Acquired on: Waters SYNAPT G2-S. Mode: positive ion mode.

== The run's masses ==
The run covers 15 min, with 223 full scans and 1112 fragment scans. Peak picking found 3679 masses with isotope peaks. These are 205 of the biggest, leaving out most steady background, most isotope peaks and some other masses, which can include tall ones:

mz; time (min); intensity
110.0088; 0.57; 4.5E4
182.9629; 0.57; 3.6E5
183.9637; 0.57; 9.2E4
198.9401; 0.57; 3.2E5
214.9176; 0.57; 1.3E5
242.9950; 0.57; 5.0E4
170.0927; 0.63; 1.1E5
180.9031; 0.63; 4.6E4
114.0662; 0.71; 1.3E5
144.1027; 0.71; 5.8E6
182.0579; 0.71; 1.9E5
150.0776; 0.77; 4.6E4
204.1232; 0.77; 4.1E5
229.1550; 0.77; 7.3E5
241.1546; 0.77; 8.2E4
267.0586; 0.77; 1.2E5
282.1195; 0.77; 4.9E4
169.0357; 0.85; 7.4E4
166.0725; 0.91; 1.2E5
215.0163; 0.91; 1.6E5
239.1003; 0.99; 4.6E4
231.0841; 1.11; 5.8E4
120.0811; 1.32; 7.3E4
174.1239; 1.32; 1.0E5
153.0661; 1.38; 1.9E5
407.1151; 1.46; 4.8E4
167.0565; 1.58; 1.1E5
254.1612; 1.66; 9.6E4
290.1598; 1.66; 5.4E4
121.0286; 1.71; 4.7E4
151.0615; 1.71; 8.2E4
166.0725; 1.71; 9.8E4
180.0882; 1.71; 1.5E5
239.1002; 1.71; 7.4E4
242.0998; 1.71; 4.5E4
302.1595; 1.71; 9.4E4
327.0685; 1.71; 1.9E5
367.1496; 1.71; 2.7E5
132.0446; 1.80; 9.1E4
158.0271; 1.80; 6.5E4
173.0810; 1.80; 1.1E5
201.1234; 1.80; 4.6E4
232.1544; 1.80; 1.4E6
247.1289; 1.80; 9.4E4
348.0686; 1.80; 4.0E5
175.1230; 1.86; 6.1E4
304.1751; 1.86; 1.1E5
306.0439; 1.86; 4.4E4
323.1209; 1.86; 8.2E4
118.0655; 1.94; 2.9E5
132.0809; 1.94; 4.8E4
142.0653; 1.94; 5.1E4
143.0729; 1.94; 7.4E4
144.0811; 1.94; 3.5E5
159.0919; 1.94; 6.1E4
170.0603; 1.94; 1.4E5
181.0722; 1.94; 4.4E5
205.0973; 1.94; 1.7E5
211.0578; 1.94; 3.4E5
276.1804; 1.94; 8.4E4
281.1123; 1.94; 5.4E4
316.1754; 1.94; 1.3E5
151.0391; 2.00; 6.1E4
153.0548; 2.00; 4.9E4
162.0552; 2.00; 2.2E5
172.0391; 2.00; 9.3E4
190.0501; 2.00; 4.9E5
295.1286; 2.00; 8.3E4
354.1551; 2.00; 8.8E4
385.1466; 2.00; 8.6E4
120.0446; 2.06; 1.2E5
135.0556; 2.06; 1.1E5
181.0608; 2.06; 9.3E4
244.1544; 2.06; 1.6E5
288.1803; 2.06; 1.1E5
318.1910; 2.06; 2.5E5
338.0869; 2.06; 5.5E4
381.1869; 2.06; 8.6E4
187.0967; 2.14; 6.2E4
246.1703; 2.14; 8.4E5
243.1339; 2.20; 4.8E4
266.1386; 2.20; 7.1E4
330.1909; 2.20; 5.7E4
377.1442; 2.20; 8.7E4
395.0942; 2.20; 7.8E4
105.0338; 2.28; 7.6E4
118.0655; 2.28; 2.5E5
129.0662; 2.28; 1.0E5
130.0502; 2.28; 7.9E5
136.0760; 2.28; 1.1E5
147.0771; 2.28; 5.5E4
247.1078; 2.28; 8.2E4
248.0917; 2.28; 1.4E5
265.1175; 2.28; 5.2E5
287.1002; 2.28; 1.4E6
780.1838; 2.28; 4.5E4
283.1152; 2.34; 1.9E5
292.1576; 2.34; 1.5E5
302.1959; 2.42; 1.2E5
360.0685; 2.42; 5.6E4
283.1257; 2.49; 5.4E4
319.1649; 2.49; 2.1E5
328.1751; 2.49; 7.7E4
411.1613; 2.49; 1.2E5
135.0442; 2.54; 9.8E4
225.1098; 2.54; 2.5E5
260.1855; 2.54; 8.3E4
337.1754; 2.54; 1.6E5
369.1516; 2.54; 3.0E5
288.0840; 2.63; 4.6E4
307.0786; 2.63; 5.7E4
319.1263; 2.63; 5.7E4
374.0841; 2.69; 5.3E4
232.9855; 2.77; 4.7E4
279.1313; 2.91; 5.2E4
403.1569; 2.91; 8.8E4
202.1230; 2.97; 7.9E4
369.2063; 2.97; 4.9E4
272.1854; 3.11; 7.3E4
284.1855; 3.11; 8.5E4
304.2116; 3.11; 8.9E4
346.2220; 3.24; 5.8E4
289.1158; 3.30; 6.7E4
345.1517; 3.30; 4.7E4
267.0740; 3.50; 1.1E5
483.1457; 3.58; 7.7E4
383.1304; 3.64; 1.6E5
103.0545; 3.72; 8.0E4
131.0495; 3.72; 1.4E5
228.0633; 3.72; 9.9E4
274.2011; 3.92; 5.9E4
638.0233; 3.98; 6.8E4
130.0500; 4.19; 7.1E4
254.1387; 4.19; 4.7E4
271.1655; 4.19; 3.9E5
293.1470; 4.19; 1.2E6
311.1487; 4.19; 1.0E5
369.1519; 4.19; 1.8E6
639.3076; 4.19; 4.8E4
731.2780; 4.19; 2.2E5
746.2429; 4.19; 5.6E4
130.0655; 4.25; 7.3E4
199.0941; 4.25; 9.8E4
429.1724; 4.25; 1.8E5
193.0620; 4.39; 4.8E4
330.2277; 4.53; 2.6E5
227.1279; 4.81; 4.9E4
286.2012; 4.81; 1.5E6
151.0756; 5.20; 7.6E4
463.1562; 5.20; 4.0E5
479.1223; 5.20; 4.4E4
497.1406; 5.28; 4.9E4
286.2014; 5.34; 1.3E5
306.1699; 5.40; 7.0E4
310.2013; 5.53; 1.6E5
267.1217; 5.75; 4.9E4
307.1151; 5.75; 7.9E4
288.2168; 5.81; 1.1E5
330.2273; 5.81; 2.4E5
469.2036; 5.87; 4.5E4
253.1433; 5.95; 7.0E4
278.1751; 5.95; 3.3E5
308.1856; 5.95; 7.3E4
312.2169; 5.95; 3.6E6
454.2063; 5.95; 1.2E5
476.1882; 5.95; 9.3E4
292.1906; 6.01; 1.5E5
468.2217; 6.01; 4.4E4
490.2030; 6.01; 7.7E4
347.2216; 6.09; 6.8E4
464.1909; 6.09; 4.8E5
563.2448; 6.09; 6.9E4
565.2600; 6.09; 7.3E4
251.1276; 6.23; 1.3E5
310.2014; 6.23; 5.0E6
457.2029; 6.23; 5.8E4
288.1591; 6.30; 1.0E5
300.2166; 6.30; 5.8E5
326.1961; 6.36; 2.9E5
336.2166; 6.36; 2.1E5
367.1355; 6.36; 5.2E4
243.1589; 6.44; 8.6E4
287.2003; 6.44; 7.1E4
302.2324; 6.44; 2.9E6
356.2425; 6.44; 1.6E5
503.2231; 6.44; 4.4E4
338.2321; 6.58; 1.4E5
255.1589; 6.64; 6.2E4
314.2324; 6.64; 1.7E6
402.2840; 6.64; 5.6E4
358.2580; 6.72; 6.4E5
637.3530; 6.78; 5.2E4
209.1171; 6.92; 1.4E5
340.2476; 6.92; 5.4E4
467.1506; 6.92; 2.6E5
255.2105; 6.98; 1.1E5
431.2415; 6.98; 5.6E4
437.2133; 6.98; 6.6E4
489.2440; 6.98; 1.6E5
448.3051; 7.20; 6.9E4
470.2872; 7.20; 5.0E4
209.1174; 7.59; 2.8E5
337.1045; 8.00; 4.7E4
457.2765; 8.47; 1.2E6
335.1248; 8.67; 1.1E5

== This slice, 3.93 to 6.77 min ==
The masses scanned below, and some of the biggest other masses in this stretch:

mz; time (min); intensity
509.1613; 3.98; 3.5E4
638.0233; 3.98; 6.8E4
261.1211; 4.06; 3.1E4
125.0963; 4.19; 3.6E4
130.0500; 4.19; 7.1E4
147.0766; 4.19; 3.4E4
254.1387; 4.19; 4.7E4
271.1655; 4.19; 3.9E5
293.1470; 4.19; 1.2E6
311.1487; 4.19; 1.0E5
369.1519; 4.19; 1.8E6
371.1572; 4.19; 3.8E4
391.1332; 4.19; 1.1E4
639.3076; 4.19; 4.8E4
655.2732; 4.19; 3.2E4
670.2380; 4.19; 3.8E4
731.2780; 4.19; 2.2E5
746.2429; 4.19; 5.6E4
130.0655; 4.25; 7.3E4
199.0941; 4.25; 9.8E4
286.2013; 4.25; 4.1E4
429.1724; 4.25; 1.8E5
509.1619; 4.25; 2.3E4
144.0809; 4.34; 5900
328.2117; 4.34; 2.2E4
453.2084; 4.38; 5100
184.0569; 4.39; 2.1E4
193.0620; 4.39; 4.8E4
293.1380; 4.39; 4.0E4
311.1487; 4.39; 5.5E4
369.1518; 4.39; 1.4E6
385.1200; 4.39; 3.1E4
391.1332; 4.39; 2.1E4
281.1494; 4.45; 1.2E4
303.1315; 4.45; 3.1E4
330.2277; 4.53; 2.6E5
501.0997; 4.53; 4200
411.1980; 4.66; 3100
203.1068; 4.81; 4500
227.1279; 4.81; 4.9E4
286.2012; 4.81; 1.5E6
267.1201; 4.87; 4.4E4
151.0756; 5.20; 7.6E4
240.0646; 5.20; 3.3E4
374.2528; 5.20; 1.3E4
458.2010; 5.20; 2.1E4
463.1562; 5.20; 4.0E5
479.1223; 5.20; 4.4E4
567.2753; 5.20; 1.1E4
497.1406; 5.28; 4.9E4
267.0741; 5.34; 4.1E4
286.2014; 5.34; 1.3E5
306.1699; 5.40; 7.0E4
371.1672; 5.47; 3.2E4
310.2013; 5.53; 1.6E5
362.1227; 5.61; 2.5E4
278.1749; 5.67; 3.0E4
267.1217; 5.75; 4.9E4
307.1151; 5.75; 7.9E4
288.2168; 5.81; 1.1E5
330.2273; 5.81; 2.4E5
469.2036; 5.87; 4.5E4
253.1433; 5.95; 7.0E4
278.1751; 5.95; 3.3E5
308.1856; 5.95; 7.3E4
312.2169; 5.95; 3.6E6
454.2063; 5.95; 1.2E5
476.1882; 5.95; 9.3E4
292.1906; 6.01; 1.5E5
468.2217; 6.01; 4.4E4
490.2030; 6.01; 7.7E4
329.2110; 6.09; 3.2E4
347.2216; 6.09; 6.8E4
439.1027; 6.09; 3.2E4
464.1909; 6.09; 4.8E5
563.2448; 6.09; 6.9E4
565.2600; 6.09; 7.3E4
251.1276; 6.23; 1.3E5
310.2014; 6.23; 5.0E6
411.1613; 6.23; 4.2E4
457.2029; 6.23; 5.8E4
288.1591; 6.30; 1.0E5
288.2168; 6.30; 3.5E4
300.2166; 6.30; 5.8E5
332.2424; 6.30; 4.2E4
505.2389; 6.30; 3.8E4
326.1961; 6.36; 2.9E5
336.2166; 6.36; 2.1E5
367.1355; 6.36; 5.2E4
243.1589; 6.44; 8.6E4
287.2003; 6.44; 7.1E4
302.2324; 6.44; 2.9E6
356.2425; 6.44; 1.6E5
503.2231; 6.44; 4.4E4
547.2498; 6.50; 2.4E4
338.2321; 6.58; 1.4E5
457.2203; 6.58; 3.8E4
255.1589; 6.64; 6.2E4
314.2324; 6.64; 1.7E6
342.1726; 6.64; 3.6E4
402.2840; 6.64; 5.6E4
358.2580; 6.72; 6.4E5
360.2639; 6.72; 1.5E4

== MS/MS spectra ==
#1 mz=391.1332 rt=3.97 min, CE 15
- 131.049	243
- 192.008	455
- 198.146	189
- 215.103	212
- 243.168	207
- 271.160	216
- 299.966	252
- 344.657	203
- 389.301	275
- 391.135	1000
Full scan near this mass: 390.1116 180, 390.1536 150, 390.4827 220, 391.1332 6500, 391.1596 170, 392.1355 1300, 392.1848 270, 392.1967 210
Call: Neutral losses: C6H8O6 to 215.103. No formula scored well. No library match.

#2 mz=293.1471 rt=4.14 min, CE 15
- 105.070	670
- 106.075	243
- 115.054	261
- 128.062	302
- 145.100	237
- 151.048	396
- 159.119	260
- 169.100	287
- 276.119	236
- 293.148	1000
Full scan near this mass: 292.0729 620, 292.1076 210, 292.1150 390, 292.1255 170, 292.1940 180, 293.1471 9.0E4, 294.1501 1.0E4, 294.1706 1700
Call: Ion C13H22N2NaO4+, likely [M+Na]+ of C13H22N2O4; structure open. This ion alone may not settle the call.
Peaks:
- 293.148 C13H22N2NaO4+ precursor
- 276.119 C13H19NNaO4+
- 151.048 C5H8N2NaO2+
- 145.100 C11H13+
- 115.054 C9H7+
- 105.070 C8H9+

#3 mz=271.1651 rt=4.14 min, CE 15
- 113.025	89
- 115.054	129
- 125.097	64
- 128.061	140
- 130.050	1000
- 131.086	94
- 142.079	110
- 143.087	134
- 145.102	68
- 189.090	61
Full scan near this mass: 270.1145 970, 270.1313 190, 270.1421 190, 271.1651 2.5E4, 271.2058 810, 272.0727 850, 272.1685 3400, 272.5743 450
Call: Appears at about the same time as scan 2, and together they fit one molecule, C13H22N2O4, as [M+Na]+ there and [M+H]+ here. That would make the ion C13H23N2O4+.
Peaks:
- 189.090 C12H13O2+
- 145.102 C11H13+
- 143.087 C11H11+
- 131.086 C10H11+
- 130.050 C5H8NO3+
- 125.097 C8H13O+
- 115.054 C9H7+

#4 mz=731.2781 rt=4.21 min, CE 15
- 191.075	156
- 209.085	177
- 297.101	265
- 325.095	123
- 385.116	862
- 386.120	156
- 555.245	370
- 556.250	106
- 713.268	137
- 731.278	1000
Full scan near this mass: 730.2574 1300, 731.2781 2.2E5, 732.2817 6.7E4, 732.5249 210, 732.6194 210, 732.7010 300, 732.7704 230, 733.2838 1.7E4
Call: Neutral losses: H2O to 713.268, C6H8O6 to 555.245. No formula scored well. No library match.

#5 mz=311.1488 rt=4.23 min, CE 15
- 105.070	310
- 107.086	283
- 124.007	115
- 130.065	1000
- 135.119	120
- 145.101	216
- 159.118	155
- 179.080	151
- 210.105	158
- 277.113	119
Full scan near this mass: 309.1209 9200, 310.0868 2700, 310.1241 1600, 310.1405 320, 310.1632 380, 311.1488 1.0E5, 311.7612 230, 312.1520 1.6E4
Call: Ion formula C16H23O6+; adduct and structure open. A better scan would help confirm this. Some main peaks are unassigned, so the spectrum may be mixed.

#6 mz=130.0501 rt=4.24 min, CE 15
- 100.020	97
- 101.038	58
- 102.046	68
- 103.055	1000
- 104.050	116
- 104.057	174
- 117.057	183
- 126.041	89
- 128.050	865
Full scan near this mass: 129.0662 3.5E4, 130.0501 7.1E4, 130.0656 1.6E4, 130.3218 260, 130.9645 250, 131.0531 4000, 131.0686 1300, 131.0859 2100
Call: Ion formula probably C5H8NO3+. Possibly formed in the source.

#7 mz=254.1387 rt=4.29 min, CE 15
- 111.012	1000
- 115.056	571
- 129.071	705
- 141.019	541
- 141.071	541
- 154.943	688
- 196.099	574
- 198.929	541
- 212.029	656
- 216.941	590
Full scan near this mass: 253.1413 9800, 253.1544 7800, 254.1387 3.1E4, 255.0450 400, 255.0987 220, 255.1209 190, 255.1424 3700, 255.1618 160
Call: Ion formula probably C13H20NO4+. Some main peaks are unassigned, so the spectrum may be mixed.

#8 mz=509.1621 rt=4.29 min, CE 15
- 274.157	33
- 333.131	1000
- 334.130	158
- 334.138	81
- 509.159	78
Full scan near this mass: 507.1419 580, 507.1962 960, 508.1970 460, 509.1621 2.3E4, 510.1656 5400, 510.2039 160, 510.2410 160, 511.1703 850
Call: Ion formula probably C22H30NaO12+.
Peaks:
- 509.159 C22H30NaO12+ precursor
- 333.131 C16H22NaO6+

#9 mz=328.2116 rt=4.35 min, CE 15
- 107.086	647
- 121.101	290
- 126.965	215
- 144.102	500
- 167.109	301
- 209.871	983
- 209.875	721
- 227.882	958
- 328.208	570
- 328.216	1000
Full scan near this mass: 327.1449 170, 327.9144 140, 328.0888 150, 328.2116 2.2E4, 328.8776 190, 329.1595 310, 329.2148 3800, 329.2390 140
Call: By mass alone: 121.101 C9H13+, 107.086 C8H11+. No formula scored well. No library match.

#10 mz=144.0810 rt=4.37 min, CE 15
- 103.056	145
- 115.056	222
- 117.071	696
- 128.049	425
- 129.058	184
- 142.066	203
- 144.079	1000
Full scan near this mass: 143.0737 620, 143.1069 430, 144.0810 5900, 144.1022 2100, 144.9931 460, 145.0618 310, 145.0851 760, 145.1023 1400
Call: Ion formula C10H10N+; adduct and structure open.
Peaks:
- 144.079 C10H10N+ precursor
- 128.049 C9H6N+
- 117.071 C9H9+

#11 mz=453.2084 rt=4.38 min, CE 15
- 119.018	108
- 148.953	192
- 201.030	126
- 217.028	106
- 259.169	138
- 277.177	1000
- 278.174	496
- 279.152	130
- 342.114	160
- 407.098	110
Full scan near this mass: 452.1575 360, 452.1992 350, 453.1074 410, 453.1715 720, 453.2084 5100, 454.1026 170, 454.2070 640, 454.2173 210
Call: Neutral losses: C6H8O6 to 277.177. No formula scored well. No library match.

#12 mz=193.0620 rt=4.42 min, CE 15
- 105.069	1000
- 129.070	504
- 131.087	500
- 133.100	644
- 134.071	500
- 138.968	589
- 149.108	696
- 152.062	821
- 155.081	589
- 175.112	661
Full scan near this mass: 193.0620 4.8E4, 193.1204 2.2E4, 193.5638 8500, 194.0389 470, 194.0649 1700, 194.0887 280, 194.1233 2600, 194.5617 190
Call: Reads as multiply charged ion. This ion alone may not settle the call.

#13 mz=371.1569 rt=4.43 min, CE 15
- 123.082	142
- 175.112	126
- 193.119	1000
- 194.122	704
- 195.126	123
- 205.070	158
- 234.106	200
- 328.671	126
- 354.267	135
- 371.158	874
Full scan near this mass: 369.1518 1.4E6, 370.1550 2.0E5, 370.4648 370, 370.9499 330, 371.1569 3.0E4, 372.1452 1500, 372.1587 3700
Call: By mass alone: 123.082 C8H11O+. No formula scored well. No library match.

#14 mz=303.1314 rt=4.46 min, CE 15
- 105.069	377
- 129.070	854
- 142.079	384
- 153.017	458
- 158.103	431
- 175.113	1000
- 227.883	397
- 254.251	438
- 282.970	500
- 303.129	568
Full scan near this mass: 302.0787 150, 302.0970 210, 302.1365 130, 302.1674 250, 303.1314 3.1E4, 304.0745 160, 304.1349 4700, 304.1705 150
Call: By mass alone: 129.070 C10H9+. No formula scored well. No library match.

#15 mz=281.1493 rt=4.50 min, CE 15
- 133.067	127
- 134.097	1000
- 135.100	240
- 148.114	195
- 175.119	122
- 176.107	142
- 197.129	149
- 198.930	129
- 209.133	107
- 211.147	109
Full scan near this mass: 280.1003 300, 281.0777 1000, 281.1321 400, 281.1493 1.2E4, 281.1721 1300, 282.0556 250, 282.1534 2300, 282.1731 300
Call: Ion formula probably C14H21N2O4+.
Peaks:
- 197.129 C10H17N2O2+
- 176.107 C11H14NO+
- 134.097 C9H12N+

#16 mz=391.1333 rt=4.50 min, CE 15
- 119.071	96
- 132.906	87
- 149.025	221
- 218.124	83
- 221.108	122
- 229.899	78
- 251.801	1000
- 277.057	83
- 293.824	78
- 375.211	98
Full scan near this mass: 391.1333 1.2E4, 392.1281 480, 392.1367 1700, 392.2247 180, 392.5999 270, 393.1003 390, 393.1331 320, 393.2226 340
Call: By mass alone: 119.071 C5H11O3+. No formula scored well. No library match.

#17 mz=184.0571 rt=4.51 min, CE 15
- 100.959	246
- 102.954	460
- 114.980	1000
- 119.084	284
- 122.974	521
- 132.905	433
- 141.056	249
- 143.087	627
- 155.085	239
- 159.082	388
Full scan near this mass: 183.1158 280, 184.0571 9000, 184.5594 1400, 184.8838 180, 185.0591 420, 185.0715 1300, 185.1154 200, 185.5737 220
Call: Reads as multiply charged ion. This ion alone may not settle the call.

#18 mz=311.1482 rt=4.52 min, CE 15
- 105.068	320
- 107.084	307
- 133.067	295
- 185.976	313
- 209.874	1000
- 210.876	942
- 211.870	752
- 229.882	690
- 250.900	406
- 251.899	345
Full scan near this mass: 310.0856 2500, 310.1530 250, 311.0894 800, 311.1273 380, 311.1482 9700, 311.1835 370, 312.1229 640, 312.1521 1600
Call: Ion formula probably C16H23O6+. A better scan would help confirm this. Some main peaks are unassigned, so the spectrum may be mixed.

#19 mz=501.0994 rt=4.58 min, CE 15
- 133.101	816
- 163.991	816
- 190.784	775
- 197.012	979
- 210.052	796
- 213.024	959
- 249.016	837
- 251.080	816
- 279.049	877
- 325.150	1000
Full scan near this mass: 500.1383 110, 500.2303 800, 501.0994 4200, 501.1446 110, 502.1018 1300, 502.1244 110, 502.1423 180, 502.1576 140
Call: Ion formula probably C22H22NaO12+. A better scan would help confirm this. Some main peaks are unassigned, so the spectrum may be mixed.

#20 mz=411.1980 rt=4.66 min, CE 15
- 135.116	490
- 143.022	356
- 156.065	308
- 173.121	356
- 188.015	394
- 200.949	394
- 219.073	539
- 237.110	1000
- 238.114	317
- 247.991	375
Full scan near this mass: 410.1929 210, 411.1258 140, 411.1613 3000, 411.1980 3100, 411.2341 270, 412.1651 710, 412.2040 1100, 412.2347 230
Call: No formula scored well. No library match. The spectrum may be mixed.

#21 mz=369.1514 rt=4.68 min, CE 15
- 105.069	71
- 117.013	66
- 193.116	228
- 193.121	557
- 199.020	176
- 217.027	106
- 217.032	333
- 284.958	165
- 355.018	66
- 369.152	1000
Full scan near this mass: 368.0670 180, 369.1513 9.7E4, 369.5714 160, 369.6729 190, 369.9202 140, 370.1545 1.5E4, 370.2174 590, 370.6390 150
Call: Ion formula probably C16H26NaO8+. A better scan would help confirm this.
Peaks:
- 369.152 C16H26NaO8+ precursor
- 217.032 C6H10NaO7+
- 199.020 C6H8NaO6+
- 193.121 C10H18NaO2+
- 105.069 C8H9+

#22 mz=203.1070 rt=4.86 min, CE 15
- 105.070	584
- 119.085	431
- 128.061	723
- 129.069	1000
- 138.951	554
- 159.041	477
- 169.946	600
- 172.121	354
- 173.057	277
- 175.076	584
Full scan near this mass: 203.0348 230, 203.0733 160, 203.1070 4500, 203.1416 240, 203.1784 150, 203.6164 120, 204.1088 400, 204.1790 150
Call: Ion formula C13H15O2+; adduct and structure open.
Peaks:
- 175.076 C11H11O2+
- 129.069 C10H9+
- 119.085 C9H11+
- 105.070 C8H9+

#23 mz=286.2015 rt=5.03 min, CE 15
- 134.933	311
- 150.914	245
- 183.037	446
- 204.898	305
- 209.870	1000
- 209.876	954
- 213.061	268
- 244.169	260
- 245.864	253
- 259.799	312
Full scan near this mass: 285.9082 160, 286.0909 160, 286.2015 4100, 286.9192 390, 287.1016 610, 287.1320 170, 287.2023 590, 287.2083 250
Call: Ion formula C15H28NO4+; adduct and structure open. A better scan would help confirm this. Some main peaks are unassigned, so the spectrum may be mixed.

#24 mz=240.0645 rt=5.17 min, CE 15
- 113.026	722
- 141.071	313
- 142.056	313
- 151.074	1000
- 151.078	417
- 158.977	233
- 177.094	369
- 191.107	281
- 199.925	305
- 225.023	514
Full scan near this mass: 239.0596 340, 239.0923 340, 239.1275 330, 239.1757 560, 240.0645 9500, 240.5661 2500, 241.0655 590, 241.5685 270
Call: By mass alone: 141.071 C11H9+. No formula scored well. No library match.

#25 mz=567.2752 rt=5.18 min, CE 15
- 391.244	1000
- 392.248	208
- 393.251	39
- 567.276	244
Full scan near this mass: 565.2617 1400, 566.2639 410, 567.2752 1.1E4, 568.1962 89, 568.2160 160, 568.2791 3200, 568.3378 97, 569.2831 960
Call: Ion C27H44NaO11+, likely [M+Na]+ of C27H44O11; structure open.
Peaks:
- 567.276 C27H44NaO11+ precursor
- 391.244 C21H36NaO5+

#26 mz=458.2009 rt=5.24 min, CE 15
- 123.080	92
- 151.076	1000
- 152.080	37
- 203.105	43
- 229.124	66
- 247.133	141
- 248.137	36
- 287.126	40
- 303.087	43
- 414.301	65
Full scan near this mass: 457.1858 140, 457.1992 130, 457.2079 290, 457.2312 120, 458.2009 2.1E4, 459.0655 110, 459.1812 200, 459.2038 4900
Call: Ion C21H32NO10+, likely [M+NH4]+ of C21H28O10; structure open. Class: Organooxygen compounds.
Peaks:
- 247.133 C15H19O3+
- 229.124 C15H17O2+
- 151.076 C9H11O2+
- 123.080 C8H11O+
Chance of each structure for C21H28O10 [M+NH4]+:
- gamma-CEHC glucuronide, Cc1c(OC2OC(C(=O)O)C(O)C(O)C2O)cc2c(c1C)OC(C)(CCC(=O)O)CC2, p=0.45
- something else, p=0.55

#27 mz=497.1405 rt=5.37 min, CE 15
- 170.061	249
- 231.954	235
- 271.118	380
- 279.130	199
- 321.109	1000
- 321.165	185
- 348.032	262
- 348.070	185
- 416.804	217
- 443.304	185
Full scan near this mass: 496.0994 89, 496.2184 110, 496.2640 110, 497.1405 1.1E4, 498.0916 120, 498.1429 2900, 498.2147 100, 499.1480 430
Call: Ion formula probably C24H26NaO10+. A better scan would help confirm this. Some main peaks are unassigned, so the spectrum may be mixed.

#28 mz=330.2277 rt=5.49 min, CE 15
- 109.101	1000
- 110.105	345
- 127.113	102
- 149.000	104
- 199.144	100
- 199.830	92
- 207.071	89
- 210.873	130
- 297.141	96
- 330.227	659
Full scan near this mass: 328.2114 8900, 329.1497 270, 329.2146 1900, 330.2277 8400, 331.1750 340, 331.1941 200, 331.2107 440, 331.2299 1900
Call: Ion formula probably C17H32NO5+. A better scan would help confirm this.
Peaks:
- 330.227 C17H32NO5+ precursor
- 127.113 C8H15O+
- 109.101 C8H13+

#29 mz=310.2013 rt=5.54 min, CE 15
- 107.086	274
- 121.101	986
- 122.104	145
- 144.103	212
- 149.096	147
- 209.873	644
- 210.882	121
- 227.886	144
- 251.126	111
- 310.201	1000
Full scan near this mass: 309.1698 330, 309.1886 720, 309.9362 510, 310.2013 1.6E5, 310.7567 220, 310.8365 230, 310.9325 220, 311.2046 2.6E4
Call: Ion formula probably C17H28NO4+.
Peaks:
- 310.201 C17H28NO4+ precursor
- 149.096 C10H13O+
- 144.103 C7H14NO2+
- 121.101 C9H13+
- 107.086 C8H11+

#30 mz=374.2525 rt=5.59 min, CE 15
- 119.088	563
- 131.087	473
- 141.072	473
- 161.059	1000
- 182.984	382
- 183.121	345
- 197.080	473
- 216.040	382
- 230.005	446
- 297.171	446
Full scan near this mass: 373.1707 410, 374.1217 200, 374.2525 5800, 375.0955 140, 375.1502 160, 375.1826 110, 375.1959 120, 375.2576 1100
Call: Ion formula probably C19H36NO6+. A better scan would help confirm this. Some main peaks are unassigned, so the spectrum may be mixed.

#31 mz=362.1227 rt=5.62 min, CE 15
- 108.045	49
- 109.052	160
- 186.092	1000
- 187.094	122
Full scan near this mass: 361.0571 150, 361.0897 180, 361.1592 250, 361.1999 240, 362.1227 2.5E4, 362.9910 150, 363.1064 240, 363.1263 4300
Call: Ion C18H20NO7+, likely [M+H]+ of C18H19NO7; structure open.
Peaks:
- 186.092 C12H12NO+
- 108.045 C6H6NO+
Chance of each structure for C18H19NO7 [M+H]+:
- O=C(O)C1OC(Oc2ccc(Nc3ccccc3)cc2)C(O)C(O)C1O (in silico), p=0.19
- something else, p=0.81

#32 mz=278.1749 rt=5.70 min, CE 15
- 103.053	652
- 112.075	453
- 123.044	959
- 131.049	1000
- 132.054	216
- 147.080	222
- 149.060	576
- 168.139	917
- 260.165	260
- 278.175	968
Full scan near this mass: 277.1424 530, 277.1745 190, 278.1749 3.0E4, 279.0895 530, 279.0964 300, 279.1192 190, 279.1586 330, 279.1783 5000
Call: Ion formula probably C16H24NO3+.
Peaks:
- 278.175 C16H24NO3+ precursor
- 260.165 C16H22NO2+
- 168.139 C10H18NO+
- 149.060 C9H9O2+
- 147.080 C10H11O+
- 131.049 C9H7O+
- 123.044 C7H7O2+
- 112.075 C6H10NO+
- 103.053 C8H7+

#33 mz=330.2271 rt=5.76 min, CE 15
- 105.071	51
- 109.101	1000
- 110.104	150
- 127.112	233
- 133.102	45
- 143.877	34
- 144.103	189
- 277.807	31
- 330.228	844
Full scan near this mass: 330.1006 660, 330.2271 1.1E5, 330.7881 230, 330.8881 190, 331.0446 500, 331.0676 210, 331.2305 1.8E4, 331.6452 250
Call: Ion formula C17H32NO5+; adduct and structure open.
Peaks:
- 330.228 C17H32NO5+ precursor
- 144.103 C7H14NO2+
- 133.102 C10H13+
- 127.112 C8H15O+
- 109.101 C8H13+
- 105.071 C8H9+

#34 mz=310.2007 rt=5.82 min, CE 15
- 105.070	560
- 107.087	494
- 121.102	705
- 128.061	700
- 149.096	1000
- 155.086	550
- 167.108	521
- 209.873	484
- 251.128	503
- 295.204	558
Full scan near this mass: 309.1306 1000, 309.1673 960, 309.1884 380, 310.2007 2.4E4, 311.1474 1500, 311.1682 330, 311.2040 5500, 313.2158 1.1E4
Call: Ion formula probably C17H28NO4+.
Peaks:
- 251.128 C14H19O4+
- 167.108 C10H15O2+
- 155.086 C12H11+
- 149.096 C10H13O+
- 121.102 C9H13+
- 107.087 C8H11+
- 105.070 C8H9+

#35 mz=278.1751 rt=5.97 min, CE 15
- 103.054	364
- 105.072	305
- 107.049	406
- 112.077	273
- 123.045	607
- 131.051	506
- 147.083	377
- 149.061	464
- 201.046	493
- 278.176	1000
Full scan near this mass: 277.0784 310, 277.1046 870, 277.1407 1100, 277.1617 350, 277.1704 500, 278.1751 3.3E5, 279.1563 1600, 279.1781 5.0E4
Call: Ion formula probably C16H24NO3+. Some main peaks are unassigned, so the spectrum may be mixed.

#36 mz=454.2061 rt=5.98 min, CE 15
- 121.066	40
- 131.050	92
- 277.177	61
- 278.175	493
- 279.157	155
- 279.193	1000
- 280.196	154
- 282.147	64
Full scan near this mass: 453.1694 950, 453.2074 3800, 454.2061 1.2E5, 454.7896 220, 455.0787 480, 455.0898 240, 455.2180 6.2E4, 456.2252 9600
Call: Ion formula C22H32NO9+; adduct and structure open. A better scan would help confirm this.

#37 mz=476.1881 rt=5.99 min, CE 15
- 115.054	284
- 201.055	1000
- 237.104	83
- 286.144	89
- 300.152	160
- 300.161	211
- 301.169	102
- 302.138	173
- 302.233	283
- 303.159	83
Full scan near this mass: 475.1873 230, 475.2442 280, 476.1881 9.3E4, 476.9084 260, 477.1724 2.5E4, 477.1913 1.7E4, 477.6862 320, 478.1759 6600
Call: Ion C22H31NNaO9+, likely [M+Na]+ of C22H31NO9; structure open. This ion alone may not settle the call.
Peaks:
- 300.161 C18H22NO3+
- 201.055 C12H9O3+
- 115.054 C9H7+

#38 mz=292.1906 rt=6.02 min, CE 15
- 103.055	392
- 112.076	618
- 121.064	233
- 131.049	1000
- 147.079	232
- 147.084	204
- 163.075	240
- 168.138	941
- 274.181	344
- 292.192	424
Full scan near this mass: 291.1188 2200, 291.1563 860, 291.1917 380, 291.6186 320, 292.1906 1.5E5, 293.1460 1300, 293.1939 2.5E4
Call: Ion formula C17H26NO3+; adduct and structure open.
Peaks:
- 292.192 C17H26NO3+ precursor
- 274.181 C17H24NO2+
- 168.138 C10H18NO+
- 163.075 C10H11O2+
- 131.049 C9H7O+
- 121.064 C8H9O+
- 112.076 C6H10NO+
- 103.055 C8H7+
Chance of each structure for C17H25NO3 [M+H]+:
- Levobunolol, CC(C)(C)NCC(O)COc1cccc2c1CCCC2=O, p=0.07
- something else, p=0.93

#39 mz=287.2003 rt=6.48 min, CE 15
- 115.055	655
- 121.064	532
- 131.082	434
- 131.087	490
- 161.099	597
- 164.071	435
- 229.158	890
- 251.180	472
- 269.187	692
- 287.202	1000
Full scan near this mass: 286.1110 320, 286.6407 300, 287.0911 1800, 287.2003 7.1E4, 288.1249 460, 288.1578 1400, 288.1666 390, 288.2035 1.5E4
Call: Ion formula C19H27O2+; adduct and structure open.
Peaks:
- 287.202 C19H27O2+ precursor
- 251.180 C19H23+
- 229.158 C16H21O+
- 131.087 C10H11+
- 121.064 C8H9O+
- 115.055 C9H7+

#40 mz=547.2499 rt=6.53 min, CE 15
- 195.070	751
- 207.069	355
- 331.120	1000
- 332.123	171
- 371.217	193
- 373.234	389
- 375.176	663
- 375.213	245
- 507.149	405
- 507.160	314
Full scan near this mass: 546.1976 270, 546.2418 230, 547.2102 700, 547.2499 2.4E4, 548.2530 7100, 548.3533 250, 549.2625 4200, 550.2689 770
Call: Ion formula probably C27H40NaO10+. This ion alone may not settle the call.
Peaks:
- 375.213 C20H32NaO5+
- 375.176 C19H28NaO6+
- 373.234 C21H34NaO4+
- 371.217 C21H32NaO4+
- 331.120 C18H19O6+

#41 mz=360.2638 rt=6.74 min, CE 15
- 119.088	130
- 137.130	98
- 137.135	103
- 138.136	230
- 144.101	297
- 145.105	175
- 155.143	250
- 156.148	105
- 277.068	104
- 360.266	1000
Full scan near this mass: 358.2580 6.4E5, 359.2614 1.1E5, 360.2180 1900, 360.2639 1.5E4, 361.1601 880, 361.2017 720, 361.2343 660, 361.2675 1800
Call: No formula scored well. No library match.

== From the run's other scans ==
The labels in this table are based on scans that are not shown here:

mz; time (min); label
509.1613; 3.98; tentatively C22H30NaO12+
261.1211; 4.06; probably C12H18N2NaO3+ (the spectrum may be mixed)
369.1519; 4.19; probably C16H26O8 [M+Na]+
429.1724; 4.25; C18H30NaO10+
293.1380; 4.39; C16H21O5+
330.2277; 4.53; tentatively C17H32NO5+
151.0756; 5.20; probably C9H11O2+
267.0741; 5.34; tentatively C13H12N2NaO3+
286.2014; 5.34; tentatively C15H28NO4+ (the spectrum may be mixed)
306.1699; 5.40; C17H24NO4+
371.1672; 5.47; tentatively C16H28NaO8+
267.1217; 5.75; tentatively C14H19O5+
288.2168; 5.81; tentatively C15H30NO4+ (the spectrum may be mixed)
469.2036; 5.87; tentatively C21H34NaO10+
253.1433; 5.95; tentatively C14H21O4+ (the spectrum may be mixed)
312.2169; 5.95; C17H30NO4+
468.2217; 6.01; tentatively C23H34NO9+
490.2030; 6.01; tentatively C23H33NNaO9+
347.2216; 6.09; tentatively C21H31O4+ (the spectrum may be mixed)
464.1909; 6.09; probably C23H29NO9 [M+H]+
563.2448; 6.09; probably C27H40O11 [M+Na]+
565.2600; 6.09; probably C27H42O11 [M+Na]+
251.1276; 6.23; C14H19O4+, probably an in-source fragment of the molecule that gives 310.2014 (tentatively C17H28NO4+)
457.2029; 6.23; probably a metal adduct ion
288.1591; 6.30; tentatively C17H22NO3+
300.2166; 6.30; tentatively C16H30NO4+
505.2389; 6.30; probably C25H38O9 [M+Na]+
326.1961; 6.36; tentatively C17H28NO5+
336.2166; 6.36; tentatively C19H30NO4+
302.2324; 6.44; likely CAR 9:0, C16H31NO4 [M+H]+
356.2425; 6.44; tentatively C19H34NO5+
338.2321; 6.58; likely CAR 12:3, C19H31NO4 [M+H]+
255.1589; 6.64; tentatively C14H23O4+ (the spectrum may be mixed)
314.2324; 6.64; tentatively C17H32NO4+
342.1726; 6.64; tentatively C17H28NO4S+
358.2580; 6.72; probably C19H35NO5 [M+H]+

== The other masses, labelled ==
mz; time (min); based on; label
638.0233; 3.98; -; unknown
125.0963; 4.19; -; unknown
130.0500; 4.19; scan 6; tentatively C5H8NO3+
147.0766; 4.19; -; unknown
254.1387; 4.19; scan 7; tentatively C13H20NO4+ (the spectrum may be mixed)
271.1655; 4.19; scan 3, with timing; probably [M+H]+ of the molecule that gives 293.1470 (C13H22N2O4)
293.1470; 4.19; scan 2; probably C13H22N2O4 [M+Na]+
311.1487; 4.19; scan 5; probably C16H23O6+ (the spectrum may be mixed)
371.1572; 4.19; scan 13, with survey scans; probably an isotope peak of 369.1519
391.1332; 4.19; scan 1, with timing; probably [M+2Na-H]+ of the molecule that gives 369.1519 (C16H26O8)
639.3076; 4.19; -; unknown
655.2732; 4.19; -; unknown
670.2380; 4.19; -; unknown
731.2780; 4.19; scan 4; unknown
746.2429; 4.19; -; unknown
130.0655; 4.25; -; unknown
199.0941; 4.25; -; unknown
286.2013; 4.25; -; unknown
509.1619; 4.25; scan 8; tentatively C22H30NaO12+
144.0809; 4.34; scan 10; C10H10N+
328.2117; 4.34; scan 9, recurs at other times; unknown (perhaps background, or a peak's tail)
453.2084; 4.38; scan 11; unknown
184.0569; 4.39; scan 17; probably a multiply charged ion
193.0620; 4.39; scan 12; probably a multiply charged ion
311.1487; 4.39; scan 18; tentatively C16H23O6+ (the spectrum may be mixed)
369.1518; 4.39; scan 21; tentatively C16H26NaO8+
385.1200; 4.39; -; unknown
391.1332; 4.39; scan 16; unknown
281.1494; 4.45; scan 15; tentatively C14H21N2O4+
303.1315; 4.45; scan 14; unknown
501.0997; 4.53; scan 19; tentatively C22H22NaO12+ (the spectrum may be mixed)
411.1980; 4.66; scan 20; unknown
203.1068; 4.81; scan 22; C13H15O2+
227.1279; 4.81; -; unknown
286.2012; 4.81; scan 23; probably C15H28NO4+ (the spectrum may be mixed)
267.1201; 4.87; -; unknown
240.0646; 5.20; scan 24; unknown
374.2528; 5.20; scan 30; tentatively C19H36NO6+ (the spectrum may be mixed)
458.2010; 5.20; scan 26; probably C21H28O10 [M+NH4]+
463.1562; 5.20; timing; probably [M+Na]+ of the molecule that gives 458.2010 (C21H28O10)
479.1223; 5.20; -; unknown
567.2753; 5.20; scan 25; probably C27H44O11 [M+Na]+
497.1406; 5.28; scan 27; tentatively C24H26NaO10+ (the spectrum may be mixed)
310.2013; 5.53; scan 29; tentatively C17H28NO4+
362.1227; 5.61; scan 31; probably C18H19NO7 [M+H]+
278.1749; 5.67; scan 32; tentatively C16H24NO3+
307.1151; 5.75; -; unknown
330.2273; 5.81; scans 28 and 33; tentatively C17H32NO5+
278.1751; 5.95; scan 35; tentatively C16H24NO3+ (the spectrum may be mixed)
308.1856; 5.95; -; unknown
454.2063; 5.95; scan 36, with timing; probably [M+H]+ of the molecule that gives 476.1882 (C22H31NO9)
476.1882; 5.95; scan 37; probably C22H31NO9 [M+Na]+
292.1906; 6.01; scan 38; C17H26NO3+
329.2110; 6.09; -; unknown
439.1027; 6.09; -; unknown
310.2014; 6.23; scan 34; tentatively C17H28NO4+
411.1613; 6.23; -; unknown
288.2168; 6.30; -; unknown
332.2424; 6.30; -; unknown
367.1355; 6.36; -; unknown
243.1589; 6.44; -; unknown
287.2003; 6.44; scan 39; C19H27O2+
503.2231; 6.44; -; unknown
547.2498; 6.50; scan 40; tentatively C27H40NaO10+
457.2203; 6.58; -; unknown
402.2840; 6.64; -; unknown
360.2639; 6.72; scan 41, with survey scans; probably an isotope peak of 358.2580

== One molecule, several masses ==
- At 4.19 min, 2 masses probably come from one molecule, C13H22N2O4: 293.1470 [M+Na]+ and 271.1655 [M+H]+.
- At 4.19 min, 2 masses probably come from one molecule, C16H26O8: 369.1519 [M+Na]+ and 391.1332 [M+2Na-H]+.
- At 5.20 min, 2 masses probably come from one molecule, C21H28O10: 458.2010 [M+NH4]+ and 463.1562 [M+Na]+.
- At 5.95 min, 2 masses probably come from one molecule, C22H31NO9: 476.1882 [M+Na]+ and 454.2063 [M+H]+.